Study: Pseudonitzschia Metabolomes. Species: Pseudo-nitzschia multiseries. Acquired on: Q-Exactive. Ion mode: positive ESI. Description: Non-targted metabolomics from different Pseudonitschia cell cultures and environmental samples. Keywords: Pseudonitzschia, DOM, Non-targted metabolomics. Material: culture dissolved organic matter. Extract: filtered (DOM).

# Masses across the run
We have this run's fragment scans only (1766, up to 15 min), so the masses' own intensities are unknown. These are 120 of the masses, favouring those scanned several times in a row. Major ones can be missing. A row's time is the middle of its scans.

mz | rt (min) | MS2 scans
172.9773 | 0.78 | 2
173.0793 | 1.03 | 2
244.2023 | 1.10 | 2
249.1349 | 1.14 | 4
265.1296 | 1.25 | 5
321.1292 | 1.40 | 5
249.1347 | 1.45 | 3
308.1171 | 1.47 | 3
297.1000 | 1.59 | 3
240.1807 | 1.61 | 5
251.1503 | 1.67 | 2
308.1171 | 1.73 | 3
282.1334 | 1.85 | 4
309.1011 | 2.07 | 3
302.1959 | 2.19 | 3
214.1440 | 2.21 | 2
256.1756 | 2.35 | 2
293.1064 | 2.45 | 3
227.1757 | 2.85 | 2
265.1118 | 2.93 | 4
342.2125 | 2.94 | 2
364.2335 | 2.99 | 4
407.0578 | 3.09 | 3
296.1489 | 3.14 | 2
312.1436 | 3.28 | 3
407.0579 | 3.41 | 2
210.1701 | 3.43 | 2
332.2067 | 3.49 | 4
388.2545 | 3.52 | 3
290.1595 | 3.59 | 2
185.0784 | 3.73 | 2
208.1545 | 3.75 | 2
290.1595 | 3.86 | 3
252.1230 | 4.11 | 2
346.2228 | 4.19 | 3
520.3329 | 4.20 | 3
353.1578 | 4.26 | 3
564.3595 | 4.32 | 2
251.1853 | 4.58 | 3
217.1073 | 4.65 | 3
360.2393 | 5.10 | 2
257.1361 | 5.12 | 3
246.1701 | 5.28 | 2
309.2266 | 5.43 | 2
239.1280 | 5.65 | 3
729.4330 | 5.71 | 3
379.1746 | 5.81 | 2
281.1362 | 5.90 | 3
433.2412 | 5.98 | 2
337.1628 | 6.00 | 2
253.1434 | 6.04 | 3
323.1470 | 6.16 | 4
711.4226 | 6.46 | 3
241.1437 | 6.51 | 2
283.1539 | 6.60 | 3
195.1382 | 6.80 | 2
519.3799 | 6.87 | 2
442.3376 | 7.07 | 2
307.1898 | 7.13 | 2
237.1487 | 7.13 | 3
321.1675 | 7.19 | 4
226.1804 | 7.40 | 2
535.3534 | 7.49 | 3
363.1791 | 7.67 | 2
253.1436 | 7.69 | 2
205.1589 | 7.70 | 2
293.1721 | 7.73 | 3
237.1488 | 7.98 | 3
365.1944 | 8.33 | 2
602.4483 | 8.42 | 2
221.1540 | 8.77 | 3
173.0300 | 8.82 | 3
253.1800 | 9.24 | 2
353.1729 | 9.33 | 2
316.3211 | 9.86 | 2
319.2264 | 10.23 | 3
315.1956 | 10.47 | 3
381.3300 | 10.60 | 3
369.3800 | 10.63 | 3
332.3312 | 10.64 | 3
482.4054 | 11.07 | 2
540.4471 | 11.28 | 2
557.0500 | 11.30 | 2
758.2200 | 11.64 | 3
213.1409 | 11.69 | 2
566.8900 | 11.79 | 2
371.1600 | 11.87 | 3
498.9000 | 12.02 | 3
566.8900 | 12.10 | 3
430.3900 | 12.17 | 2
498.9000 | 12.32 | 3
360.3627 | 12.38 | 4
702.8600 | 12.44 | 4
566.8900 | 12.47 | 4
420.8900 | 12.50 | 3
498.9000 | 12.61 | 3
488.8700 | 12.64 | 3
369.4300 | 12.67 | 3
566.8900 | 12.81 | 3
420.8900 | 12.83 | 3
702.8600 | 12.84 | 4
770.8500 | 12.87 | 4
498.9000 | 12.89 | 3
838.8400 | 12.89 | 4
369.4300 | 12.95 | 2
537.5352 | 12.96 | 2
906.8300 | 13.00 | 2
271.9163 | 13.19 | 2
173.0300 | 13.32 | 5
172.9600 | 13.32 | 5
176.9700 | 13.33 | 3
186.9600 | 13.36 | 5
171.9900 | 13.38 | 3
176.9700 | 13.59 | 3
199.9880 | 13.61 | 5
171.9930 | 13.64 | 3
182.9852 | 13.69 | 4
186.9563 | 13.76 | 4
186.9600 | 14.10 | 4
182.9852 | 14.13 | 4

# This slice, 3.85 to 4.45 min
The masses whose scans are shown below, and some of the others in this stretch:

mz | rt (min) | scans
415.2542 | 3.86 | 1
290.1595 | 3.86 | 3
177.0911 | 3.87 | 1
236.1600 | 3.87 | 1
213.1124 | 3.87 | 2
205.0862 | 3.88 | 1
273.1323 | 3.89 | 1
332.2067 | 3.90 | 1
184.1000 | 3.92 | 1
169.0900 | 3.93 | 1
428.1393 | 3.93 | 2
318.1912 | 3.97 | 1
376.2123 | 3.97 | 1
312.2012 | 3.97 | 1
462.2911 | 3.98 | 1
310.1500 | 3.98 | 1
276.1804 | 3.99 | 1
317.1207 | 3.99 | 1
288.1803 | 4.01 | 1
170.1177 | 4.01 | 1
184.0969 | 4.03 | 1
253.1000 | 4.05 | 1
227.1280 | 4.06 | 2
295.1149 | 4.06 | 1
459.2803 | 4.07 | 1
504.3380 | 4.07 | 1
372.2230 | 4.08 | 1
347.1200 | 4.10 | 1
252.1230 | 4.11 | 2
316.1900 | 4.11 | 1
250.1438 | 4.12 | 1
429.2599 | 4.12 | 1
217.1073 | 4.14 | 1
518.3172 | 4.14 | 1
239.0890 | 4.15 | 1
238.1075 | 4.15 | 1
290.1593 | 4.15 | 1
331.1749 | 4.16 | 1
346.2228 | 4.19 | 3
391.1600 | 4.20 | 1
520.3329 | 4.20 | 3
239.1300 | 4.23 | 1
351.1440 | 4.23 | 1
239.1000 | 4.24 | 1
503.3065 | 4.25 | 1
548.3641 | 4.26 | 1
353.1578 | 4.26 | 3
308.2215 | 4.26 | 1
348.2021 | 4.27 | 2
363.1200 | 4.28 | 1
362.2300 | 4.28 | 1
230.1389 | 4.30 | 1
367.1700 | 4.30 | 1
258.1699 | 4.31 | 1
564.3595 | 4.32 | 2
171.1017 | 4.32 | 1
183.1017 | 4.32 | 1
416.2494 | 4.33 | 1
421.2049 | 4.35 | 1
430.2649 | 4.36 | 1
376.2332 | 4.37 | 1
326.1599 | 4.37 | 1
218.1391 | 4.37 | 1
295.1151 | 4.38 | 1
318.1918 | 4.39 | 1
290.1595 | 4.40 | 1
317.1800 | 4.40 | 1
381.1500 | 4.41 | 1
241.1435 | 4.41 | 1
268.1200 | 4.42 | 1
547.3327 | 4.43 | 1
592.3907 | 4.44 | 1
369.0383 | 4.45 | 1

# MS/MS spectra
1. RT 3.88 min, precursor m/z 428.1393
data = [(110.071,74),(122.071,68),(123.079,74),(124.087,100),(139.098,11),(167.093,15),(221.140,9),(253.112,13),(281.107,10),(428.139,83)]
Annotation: Ranked ion formulas (unconfirmed): C20H22N5O4S+, score 0.61. If right, neutral C20H21N5O4S, [M+H]+. Under C20H22N5O4S+: fragments: 281.107 C12H17N4O2S+, 253.112 C11H17N4OS+, 167.093 C7H11N4O+, 139.098 C6H11N4+, 124.087 C6H10N3+, 122.071 C6H8N3+, 110.071 C5H8N3+. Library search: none.

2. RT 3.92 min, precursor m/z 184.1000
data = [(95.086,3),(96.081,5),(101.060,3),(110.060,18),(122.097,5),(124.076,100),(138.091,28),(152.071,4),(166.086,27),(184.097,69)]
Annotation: No formula scored well. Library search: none.

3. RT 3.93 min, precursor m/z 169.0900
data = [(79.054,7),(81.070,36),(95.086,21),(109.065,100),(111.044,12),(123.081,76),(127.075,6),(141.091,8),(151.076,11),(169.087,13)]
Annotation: No formula scored well. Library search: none.

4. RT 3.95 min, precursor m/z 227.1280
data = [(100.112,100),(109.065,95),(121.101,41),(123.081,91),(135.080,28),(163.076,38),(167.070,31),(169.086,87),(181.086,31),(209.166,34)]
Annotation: Likely formula C12H18O4 ([M+H]+, ion C12H19O4+). (p = 0.81).
Peak assignments:
  109.065: C7H9O+
  121.101: C9H13+
  123.081: C8H11O+
  135.080: C9H11O+ loss of C3H8O3
  163.076: C10H11O2+
  167.070: C9H11O3+ loss of C3H8O
  169.086: C9H13O3+ loss of C3H6O
  181.086: C10H13O3+ loss of C2H6O

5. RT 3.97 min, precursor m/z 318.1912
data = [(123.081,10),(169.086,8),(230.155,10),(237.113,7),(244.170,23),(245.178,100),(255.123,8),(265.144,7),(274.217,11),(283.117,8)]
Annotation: The ion is C15H28NO6+. A better scan would help confirm this.

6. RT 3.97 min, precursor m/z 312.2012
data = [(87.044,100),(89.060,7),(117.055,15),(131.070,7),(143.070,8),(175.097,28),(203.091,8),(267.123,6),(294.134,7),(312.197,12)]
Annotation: Likely formula C13H26O7 ([M+NH4]+, ion C13H30NO7+). (p = 0.90).
Peak assignments:
  87.044: C4H7O2+
  89.060: C4H9O2+
  117.055: C5H9O3+
  131.070: C6H11O3+
  143.070: C7H11O3+

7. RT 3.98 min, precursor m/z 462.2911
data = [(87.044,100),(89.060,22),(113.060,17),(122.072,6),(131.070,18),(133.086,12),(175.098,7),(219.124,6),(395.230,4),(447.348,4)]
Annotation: Likely formula C19H40O11 ([M+NH4]+, ion C19H44NO11+). (p = 0.75). Likely class: Organooxygen compounds.
Peak assignments:
  87.044: C4H7O2+
  89.060: C4H9O2+
  113.060: C6H9O2+
  131.070: C6H11O3+
  133.086: C6H13O3+
  175.098: C8H15O4+
Chance of each structure for C19H40O11 [M+NH4]+:
  0.18 COC(O)COCCOCCOCCOCCOCCOCCOCCOCCO
  0.05 OCCOCCOCCOCCOCCOCCOCCOCCOCCOCO
  0.77 none of these

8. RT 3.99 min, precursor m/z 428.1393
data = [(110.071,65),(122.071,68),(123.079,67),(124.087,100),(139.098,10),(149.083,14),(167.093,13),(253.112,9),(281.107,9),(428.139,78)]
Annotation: Ranked ion formulas (unconfirmed): C20H22N5O4S+, score 0.52. If right, neutral C20H21N5O4S, [M+H]+. Under C20H22N5O4S+: assigned ions: 281.107 C12H17N4O2S+, 253.112 C11H17N4OS+, 167.093 C7H11N4O+, 149.083 C7H9N4+, 139.098 C6H11N4+, 124.087 C6H10N3+, 122.071 C6H8N3+, 110.071 C5H8N3+. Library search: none.

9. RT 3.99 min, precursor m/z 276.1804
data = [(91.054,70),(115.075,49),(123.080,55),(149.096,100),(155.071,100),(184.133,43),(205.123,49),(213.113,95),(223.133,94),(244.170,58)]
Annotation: Tentative composition C13H26NO5+. (p = 0.79).
Peak assignments:
  91.054: C7H7+
  115.075: C6H11O2+
  123.080: C8H11O+
  149.096: C10H13O+
  184.133: C10H18NO2+ loss of C3H8O3
  205.123: C13H17O2+
  213.113: C11H17O4+
  223.133: C13H19O3+ loss of 2 H2O + NH3

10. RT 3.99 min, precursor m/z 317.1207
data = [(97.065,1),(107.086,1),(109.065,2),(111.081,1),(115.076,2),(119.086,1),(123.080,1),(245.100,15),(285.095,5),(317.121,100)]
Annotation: Tentative composition C12H22NaO8+. A better scan would help confirm this. (p = 0.67).
Peak assignments:
  97.065: C6H9O+
  107.086: C8H11+
  109.065: C7H9O+
  111.081: C7H11O+
  115.076: C6H11O2+
  119.086: C9H11+
  123.080: C8H11O+
  245.100: C9H18NaO6+ loss of C3H4O2
  285.095: C11H18NaO7+ loss of CH4O
  317.121: C12H22NaO8+ precursor

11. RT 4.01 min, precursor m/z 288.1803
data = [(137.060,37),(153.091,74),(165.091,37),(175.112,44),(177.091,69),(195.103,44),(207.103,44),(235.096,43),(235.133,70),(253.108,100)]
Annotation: Tentative composition C14H26NO5+. A better scan would help confirm this. (p = 0.85).
Peak assignments:
  137.060: C8H9O2+
  153.091: C9H13O2+
  175.112: C12H15O+
  177.091: C11H13O2+
  195.103: C11H15O3+
  207.103: C12H15O3+
  235.133: C14H19O3+ loss of 2 H2O + NH3

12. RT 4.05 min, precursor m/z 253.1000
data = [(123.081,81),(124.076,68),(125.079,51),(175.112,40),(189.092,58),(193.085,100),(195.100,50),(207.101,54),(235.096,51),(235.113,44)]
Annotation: By mass alone: 124.076 C7H10NO+, 123.081 C8H11O+. No formula scored well. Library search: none.

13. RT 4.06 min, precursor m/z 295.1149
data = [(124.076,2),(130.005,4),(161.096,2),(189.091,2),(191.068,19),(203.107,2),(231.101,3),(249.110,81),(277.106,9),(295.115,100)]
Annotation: Tentative composition C13H20NaO6+. Another ion of the same compound would help confirm this. (p = 0.89).
Peak assignments:
  191.068: C9H12NaO3+
  249.110: C12H18NaO4+ loss of CH2O2
  295.115: C13H20NaO6+ precursor

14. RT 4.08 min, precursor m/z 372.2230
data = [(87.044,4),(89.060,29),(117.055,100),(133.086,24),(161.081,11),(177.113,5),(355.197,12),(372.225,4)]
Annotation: [M+NH4]+ of C15H30O9, probably COC(=O)COCCOCCOCCOCCOCCOCCO. (p = 0.73). Likely class: Carboxylic acids and derivatives.
Peak assignments:
  87.044: C4H7O2+
  89.060: C4H9O2+
  117.055: C5H9O3+
  133.086: C6H13O3+
  161.081: C7H13O4+
  177.113: C8H17O4+
  355.197: C15H31O9+ loss of NH3
  372.225: C15H34NO9+ precursor
Chance of each structure for C15H30O9 [M+NH4]+:
  0.73 COC(=O)COCCOCCOCCOCCOCCOCCO
  0.05 O=C(O)CCOCCOCCOCCOCCOCCOCCO
  0.22 none of these

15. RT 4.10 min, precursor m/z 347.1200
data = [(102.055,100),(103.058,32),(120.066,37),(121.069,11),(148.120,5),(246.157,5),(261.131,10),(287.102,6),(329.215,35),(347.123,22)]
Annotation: By mass alone: 120.066 C4H10NO3+, 102.055 C4H8NO2+. No formula scored well. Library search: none.

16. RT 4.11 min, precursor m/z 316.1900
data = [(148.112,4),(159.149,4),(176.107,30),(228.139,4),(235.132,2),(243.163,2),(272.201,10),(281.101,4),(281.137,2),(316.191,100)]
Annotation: Tentative composition C19H26NO3+. A better scan would help confirm this. (p = 0.66).
Peak assignments:
  148.112: C10H14N+
  176.107: C11H14NO+
  228.139: C15H18NO+ loss of C4H8O2
  235.132: C14H19O3+ loss of C5H7N
  272.201: C18H26NO+ loss of CO2
  316.191: C19H26NO3+ precursor

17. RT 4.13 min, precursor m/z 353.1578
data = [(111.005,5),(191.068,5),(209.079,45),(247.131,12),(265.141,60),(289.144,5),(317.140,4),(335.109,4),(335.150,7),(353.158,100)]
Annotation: Tentative composition C16H26NaO7+. Another ion of the same compound would help confirm this. (p = 0.67).
Peak assignments:
  111.005: C3H4NaO3+
  191.068: C9H12NaO3+
  209.079: C9H14NaO4+
  247.131: C13H20NaO3+
  265.141: C13H22NaO4+ loss of C3H4O3
  353.158: C16H26NaO7+ precursor

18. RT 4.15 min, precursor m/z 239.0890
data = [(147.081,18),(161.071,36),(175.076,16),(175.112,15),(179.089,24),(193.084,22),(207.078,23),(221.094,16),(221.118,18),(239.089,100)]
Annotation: The ion is C10H16NaO5+. Another ion of the same compound would help confirm this.

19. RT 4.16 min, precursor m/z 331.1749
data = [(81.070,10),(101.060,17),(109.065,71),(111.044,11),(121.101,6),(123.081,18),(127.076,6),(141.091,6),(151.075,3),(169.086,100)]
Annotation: Tentative composition C16H27O7+. (p = 0.53).
Peak assignments:
  81.070: C6H9+
  101.060: C5H9O2+
  109.065: C7H9O+
  111.044: C6H7O2+
  121.101: C9H13+
  123.081: C8H11O+
  127.076: C7H11O2+
  141.091: C8H13O2+
  169.086: C9H13O3+

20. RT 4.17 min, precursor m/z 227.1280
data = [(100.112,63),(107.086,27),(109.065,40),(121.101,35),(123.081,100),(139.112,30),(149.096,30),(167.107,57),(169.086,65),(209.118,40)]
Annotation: Likely formula C12H18O4 ([M+H]+, ion C12H19O4+). (p = 0.80).
Peak assignments:
  107.086: C8H11+
  109.065: C7H9O+
  121.101: C9H13+
  123.081: C8H11O+
  139.112: C9H15O+ loss of C3H4O3
  149.096: C10H13O+ loss of C2H6O3
  167.107: C10H15O2+ loss of C2H4O2
  169.086: C9H13O3+ loss of C3H6O
  209.118: C12H17O3+ loss of H2O

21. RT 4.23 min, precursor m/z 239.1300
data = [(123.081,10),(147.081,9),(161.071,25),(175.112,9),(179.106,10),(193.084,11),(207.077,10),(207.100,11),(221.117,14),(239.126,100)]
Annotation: No formula scored well. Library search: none.

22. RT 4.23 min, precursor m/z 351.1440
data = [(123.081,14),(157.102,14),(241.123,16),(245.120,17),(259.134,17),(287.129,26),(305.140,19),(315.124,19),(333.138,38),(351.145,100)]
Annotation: Likely formula C18H22O7 ([M+H]+, ion C18H23O7+). (p = 0.92).
Peak assignments:
  123.081: C8H11O+
  157.102: C12H13+
  241.123: C16H17O2+
  259.134: C16H19O3+ loss of C2H4O4
  287.129: C17H19O4+ loss of CH2O2 + H2O
  315.124: C18H19O5+ loss of 2 H2O
  351.145: C18H23O7+ precursor
Chance of each structure for C18H22O7 [M+H]+:
  0.07 CCc1oc(=O)cc2c1CC1OC(=O)C3(C)C(O)C(O)C(O)C2(C)C13
  0.07 CC(C)C1OC(=O)C2=C1C(O)C1OC(=O)C3(C)C(O)C4OC4C2(C)C13
  0.05 CC1C(=O)OC2CC34C5CC(C(C)(C)C)C3C(=O)OC4(C(=O)O5)C21O
  0.03 CC(O)C1OC(=O)C=C2C3(C)C(O)CCC4(C)C(=O)OC(C43)C3OC213
  0.78 none of these

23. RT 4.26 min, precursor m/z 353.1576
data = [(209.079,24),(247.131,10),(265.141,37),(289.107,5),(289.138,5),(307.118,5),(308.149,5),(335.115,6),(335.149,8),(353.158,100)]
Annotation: Tentative composition C16H26NaO7+. Another ion of the same compound would help confirm this. (p = 0.76).
Peak assignments:
  209.079: C9H14NaO4+
  247.131: C13H20NaO3+
  265.141: C13H22NaO4+ loss of C3H4O3
  353.158: C16H26NaO7+ precursor

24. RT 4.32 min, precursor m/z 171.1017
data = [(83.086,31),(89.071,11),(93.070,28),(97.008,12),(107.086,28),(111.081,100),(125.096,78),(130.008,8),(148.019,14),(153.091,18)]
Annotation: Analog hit: 3-phenyllactic acid | O=C(O)C(O)Cc1ccccc1 | [M+H]+ | delta +4.0313 | +H4. So [M+H]+ of C9H14O3. The link is tentative.
Peak assignments:
  83.086: C6H11+ loss of C3H4O3
  93.070: C7H9+ loss of C2H6O3
  107.086: C8H11+ loss of CH2O2 + H2O
  111.081: C7H11O+ loss of C2H4O2
  125.096: C8H13O+ loss of CH2O2
  153.091: C9H13O2+ loss of H2O

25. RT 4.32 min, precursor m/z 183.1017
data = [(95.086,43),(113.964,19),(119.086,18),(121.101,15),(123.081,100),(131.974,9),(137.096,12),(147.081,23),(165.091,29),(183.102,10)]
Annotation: The ion is C10H15O3+. (p = 1.00).
Peak assignments:
  95.086: C7H11+ loss of C3H4O3
  119.086: C9H11+ loss of CH2O2 + H2O
  121.101: C9H13+ loss of CH2O3
  123.081: C8H11O+ loss of C2H4O2
  137.096: C9H13O+ loss of CH2O2
  147.081: C10H11O+ loss of 2 H2O
  165.091: C10H13O2+ loss of H2O
  183.102: C10H15O3+ precursor

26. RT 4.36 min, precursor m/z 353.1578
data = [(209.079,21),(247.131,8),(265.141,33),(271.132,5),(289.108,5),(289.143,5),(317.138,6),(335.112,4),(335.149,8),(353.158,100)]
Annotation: Tentative composition C16H26NaO7+. Another ion of the same compound would help confirm this. (p = 0.65).
Peak assignments:
  209.079: C9H14NaO4+
  247.131: C13H20NaO3+
  265.141: C13H22NaO4+ loss of C3H4O3
  353.158: C16H26NaO7+ precursor

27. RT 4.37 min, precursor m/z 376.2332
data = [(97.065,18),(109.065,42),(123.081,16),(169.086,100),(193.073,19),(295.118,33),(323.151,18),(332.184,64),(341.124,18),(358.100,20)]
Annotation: Tentative composition C18H34NO7+. (p = 0.59).
Peak assignments:
  97.065: C6H9O+
  109.065: C7H9O+
  123.081: C8H11O+
  169.086: C9H13O3+
  193.073: C10H11NO3+•

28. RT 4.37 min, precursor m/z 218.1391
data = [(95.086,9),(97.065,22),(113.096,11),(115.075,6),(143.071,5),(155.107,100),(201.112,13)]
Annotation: The ion is C10H20NO4+. (p = 1.00).
Peak assignments:
  95.086: C7H11+
  97.065: C6H9O+
  113.096: C7H13O+
  115.075: C6H11O2+
  143.071: C7H11O3+ loss of C3H9NO
  155.107: C9H15O2+ loss of CH5NO2
  201.112: C10H17O4+ loss of NH3

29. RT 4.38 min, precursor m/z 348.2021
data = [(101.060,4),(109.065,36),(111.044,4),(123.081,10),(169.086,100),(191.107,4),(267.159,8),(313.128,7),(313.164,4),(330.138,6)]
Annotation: Likely formula C16H26O7 ([M+NH4]+, ion C16H30NO7+). (p = 0.85).
Peak assignments:
  101.060: C5H9O2+
  109.065: C7H9O+
  111.044: C6H7O2+
  123.081: C8H11O+
  169.086: C9H13O3+
  267.159: C15H23O4+

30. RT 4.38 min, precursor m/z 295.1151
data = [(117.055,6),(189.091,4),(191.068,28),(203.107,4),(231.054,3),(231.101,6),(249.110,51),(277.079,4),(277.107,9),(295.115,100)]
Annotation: Tentative composition C13H20NaO6+. Another ion of the same compound would help confirm this. (p = 0.88).
Peak assignments:
  117.055: C5H9O3+
  189.091: C12H13O2+
  191.068: C9H12NaO3+
  203.107: C13H15O2+
  249.110: C12H18NaO4+ loss of CH2O2
  295.115: C13H20NaO6+ precursor

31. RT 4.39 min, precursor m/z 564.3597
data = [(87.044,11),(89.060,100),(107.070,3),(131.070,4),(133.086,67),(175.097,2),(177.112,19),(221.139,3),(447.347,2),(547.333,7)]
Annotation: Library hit: dodecaethylene glycol; C24H50O13; [M+NH4]+; OCCOCCOCCOCCOCCOCCOCCOCCOCCOCCOCCOCCO. (Organooxygen compounds).
Peak assignments:
  87.044: C4H7O2+
  89.060: C4H9O2+
  131.070: C6H11O3+
  133.086: C6H13O3+
  175.097: C8H15O4+
  177.112: C8H17O4+
  221.139: C10H21O5+
  547.333: C24H51O13+ loss of NH3

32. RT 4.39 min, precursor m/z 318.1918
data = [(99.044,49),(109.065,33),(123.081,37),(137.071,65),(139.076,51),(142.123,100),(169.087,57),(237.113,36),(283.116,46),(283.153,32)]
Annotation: The ion is C15H28NO6+. A better scan would help confirm this. (p = 0.96).
Peak assignments:
  99.044: C5H7O2+
  109.065: C7H9O+
  123.081: C8H11O+
  139.076: C8H11O2+
  169.087: C9H13O3+
  237.113: C13H17O4+
  283.153: C15H23O5+ loss of H2O + NH3

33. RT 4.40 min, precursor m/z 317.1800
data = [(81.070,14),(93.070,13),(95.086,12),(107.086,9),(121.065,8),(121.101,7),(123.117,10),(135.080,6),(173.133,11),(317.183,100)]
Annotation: By mass alone: 173.133 C13H17+, 123.117 C9H15+, 121.101 C9H13+, 107.086 C8H11+, 95.086 C7H11+, 93.070 C7H9+, 81.070 C6H9+. No formula scored well. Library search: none.

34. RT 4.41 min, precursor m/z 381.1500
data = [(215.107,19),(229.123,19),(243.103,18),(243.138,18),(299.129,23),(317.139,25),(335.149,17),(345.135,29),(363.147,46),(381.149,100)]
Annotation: Likely calcium adduct ion: CaC14H31NO6S+. (p = 0.53)

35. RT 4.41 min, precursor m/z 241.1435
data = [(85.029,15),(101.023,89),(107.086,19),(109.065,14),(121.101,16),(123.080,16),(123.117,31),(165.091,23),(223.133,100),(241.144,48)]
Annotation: Likely formula C13H20O4 ([M+H]+, ion C13H21O4+). (p = 0.95).
Peak assignments:
  85.029: C4H5O2+
  101.023: C4H5O3+
  107.086: C8H11+
  109.065: C7H9O+
  121.101: C9H13+
  123.080: C8H11O+
  123.117: C9H15+
  165.091: C10H13O2+ loss of C3H8O2
  223.133: C13H19O3+ loss of H2O
  241.144: C13H21O4+ precursor

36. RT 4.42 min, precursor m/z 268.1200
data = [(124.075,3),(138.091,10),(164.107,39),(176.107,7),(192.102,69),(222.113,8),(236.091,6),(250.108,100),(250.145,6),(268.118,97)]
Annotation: Tentative composition C13H18NO5+. (p = 0.79).
Peak assignments:
  138.091: C8H12NO+
  164.107: C10H14NO+
  176.107: C11H14NO+ loss of C2H4O4
  192.102: C11H14NO2+ loss of C2H4O3
  222.113: C12H16NO3+ loss of CH2O2
  236.091: C12H14NO4+ loss of CH4O
  250.108: C13H16NO4+ loss of H2O
  268.118: C13H18NO5+ precursor

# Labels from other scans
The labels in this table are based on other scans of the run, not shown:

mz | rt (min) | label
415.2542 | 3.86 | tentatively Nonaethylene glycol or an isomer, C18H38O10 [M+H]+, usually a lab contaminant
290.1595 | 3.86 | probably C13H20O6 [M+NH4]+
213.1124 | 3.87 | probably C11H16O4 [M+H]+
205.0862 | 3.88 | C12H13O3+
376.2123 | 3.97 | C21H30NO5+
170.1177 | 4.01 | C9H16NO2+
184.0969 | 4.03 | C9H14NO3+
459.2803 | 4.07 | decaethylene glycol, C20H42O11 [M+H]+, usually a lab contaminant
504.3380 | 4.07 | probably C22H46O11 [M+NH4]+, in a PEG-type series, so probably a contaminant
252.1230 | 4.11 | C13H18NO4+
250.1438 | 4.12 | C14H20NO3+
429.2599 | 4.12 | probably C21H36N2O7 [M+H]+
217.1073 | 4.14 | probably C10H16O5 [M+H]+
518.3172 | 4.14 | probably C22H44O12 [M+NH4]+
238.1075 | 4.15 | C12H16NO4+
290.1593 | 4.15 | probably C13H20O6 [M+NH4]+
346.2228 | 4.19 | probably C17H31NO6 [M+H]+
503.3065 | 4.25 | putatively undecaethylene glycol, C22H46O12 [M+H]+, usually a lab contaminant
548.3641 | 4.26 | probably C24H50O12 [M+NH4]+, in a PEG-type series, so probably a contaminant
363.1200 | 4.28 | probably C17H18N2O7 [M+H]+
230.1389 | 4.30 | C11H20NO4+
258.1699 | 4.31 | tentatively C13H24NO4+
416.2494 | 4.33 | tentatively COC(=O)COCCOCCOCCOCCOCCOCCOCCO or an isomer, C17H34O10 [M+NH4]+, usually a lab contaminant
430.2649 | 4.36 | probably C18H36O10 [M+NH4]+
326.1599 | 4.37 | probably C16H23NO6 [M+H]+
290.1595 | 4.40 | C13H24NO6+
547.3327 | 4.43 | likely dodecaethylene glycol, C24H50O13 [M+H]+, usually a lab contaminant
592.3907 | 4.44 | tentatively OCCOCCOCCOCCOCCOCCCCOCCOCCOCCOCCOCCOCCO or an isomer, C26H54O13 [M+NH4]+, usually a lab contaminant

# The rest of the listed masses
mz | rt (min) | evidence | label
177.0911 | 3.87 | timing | probably [M+H-2H2O]+ of the molecule that gives 213.1124 (C11H16O4)
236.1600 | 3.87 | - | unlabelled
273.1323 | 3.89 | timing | probably [M+H]+ of the molecule that gives 290.1595 (C13H20O6)
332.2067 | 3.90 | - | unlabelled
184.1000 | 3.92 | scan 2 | unlabelled
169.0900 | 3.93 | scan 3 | unlabelled
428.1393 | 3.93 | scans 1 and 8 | unlabelled
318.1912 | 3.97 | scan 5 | probably C15H28NO6+
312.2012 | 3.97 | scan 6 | probably C13H26O7 [M+NH4]+
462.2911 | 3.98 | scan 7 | probably C19H40O11 [M+NH4]+
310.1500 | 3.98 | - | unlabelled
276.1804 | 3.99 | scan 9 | tentatively C13H26NO5+
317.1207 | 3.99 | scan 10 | tentatively C12H22NaO8+
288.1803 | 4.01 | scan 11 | tentatively C14H26NO5+
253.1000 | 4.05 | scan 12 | unlabelled
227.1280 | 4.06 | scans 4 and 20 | probably C12H18O4 [M+H]+
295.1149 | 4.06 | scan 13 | tentatively C13H20NaO6+
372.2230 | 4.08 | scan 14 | likely COC(=O)COCCOCCOCCOCCOCCOCCO, C15H30O9 [M+NH4]+, usually a lab contaminant
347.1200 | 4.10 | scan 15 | unlabelled
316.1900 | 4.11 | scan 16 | tentatively C19H26NO3+
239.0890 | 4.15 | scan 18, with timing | probably [M+Na]+ of the molecule that gives 217.1073 (C10H16O5)
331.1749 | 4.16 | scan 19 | tentatively C16H27O7+
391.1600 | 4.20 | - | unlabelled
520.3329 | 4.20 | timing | probably [M+NH4]+ of the molecule that gives 503.3065 (putatively undecaethylene glycol), usually a lab contaminant
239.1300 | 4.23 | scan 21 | unlabelled
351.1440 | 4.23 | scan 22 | probably C18H22O7 [M+H]+
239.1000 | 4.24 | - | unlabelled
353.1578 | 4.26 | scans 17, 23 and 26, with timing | probably [M+Na]+ of the molecule that gives 348.2021 (C16H26O7)
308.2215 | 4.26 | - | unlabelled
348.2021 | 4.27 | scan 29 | probably C16H26O7 [M+NH4]+
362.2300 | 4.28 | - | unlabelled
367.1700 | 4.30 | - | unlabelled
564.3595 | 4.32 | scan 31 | putatively dodecaethylene glycol, C24H50O13 [M+NH4]+, usually a lab contaminant
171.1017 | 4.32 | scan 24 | probably C9H14O3 [M+H]+
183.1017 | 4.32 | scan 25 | C10H15O3+
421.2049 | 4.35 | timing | probably [M+Na]+ of the molecule that gives 416.2494 (tentatively COC(=O)COCCOCCOCCOCCOCCOCCOCCO or an isomer), usually a lab contaminant
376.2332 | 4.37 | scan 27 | tentatively C18H34NO7+
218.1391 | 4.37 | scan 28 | C10H20NO4+
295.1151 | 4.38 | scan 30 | tentatively C13H20NaO6+
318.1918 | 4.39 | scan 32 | probably C15H28NO6+
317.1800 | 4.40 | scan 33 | unlabelled
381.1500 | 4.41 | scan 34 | probably a calcium adduct ion
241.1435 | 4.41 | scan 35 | probably C13H20O4 [M+H]+
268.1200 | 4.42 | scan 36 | tentatively C13H18NO5+
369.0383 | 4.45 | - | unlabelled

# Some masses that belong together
- At 3.86 min, 2 masses probably come from one molecule, C13H20O6: 290.1595 [M+NH4]+ and 273.1323 [M+H]+.
- At 3.87 min, 2 masses probably come from one molecule, C11H16O4: 213.1124 [M+H]+ and 177.0911 [M+H-2H2O]+.
- At 4.14 min, 2 masses probably come from one molecule, C10H16O5: 217.1073 [M+H]+ and 239.0890 [M+Na]+.
- At 4.25 min, 2 masses probably come from one molecule, putatively undecaethylene glycol (C22H46O12), usually a lab contaminant: 503.3065 [M+H]+ and 520.3329 [M+NH4]+.
- At 4.27 min, 2 masses probably come from one molecule, C16H26O7: 348.2021 [M+NH4]+ and 353.1578 [M+Na]+.
- At 4.33 min, 2 masses probably come from one molecule, tentatively COC(=O)COCCOCCOCCOCCOCCOCCOCCO or an isomer (C17H34O10), usually a lab contaminant: 416.2494 [M+NH4]+ and 421.2049 [M+Na]+.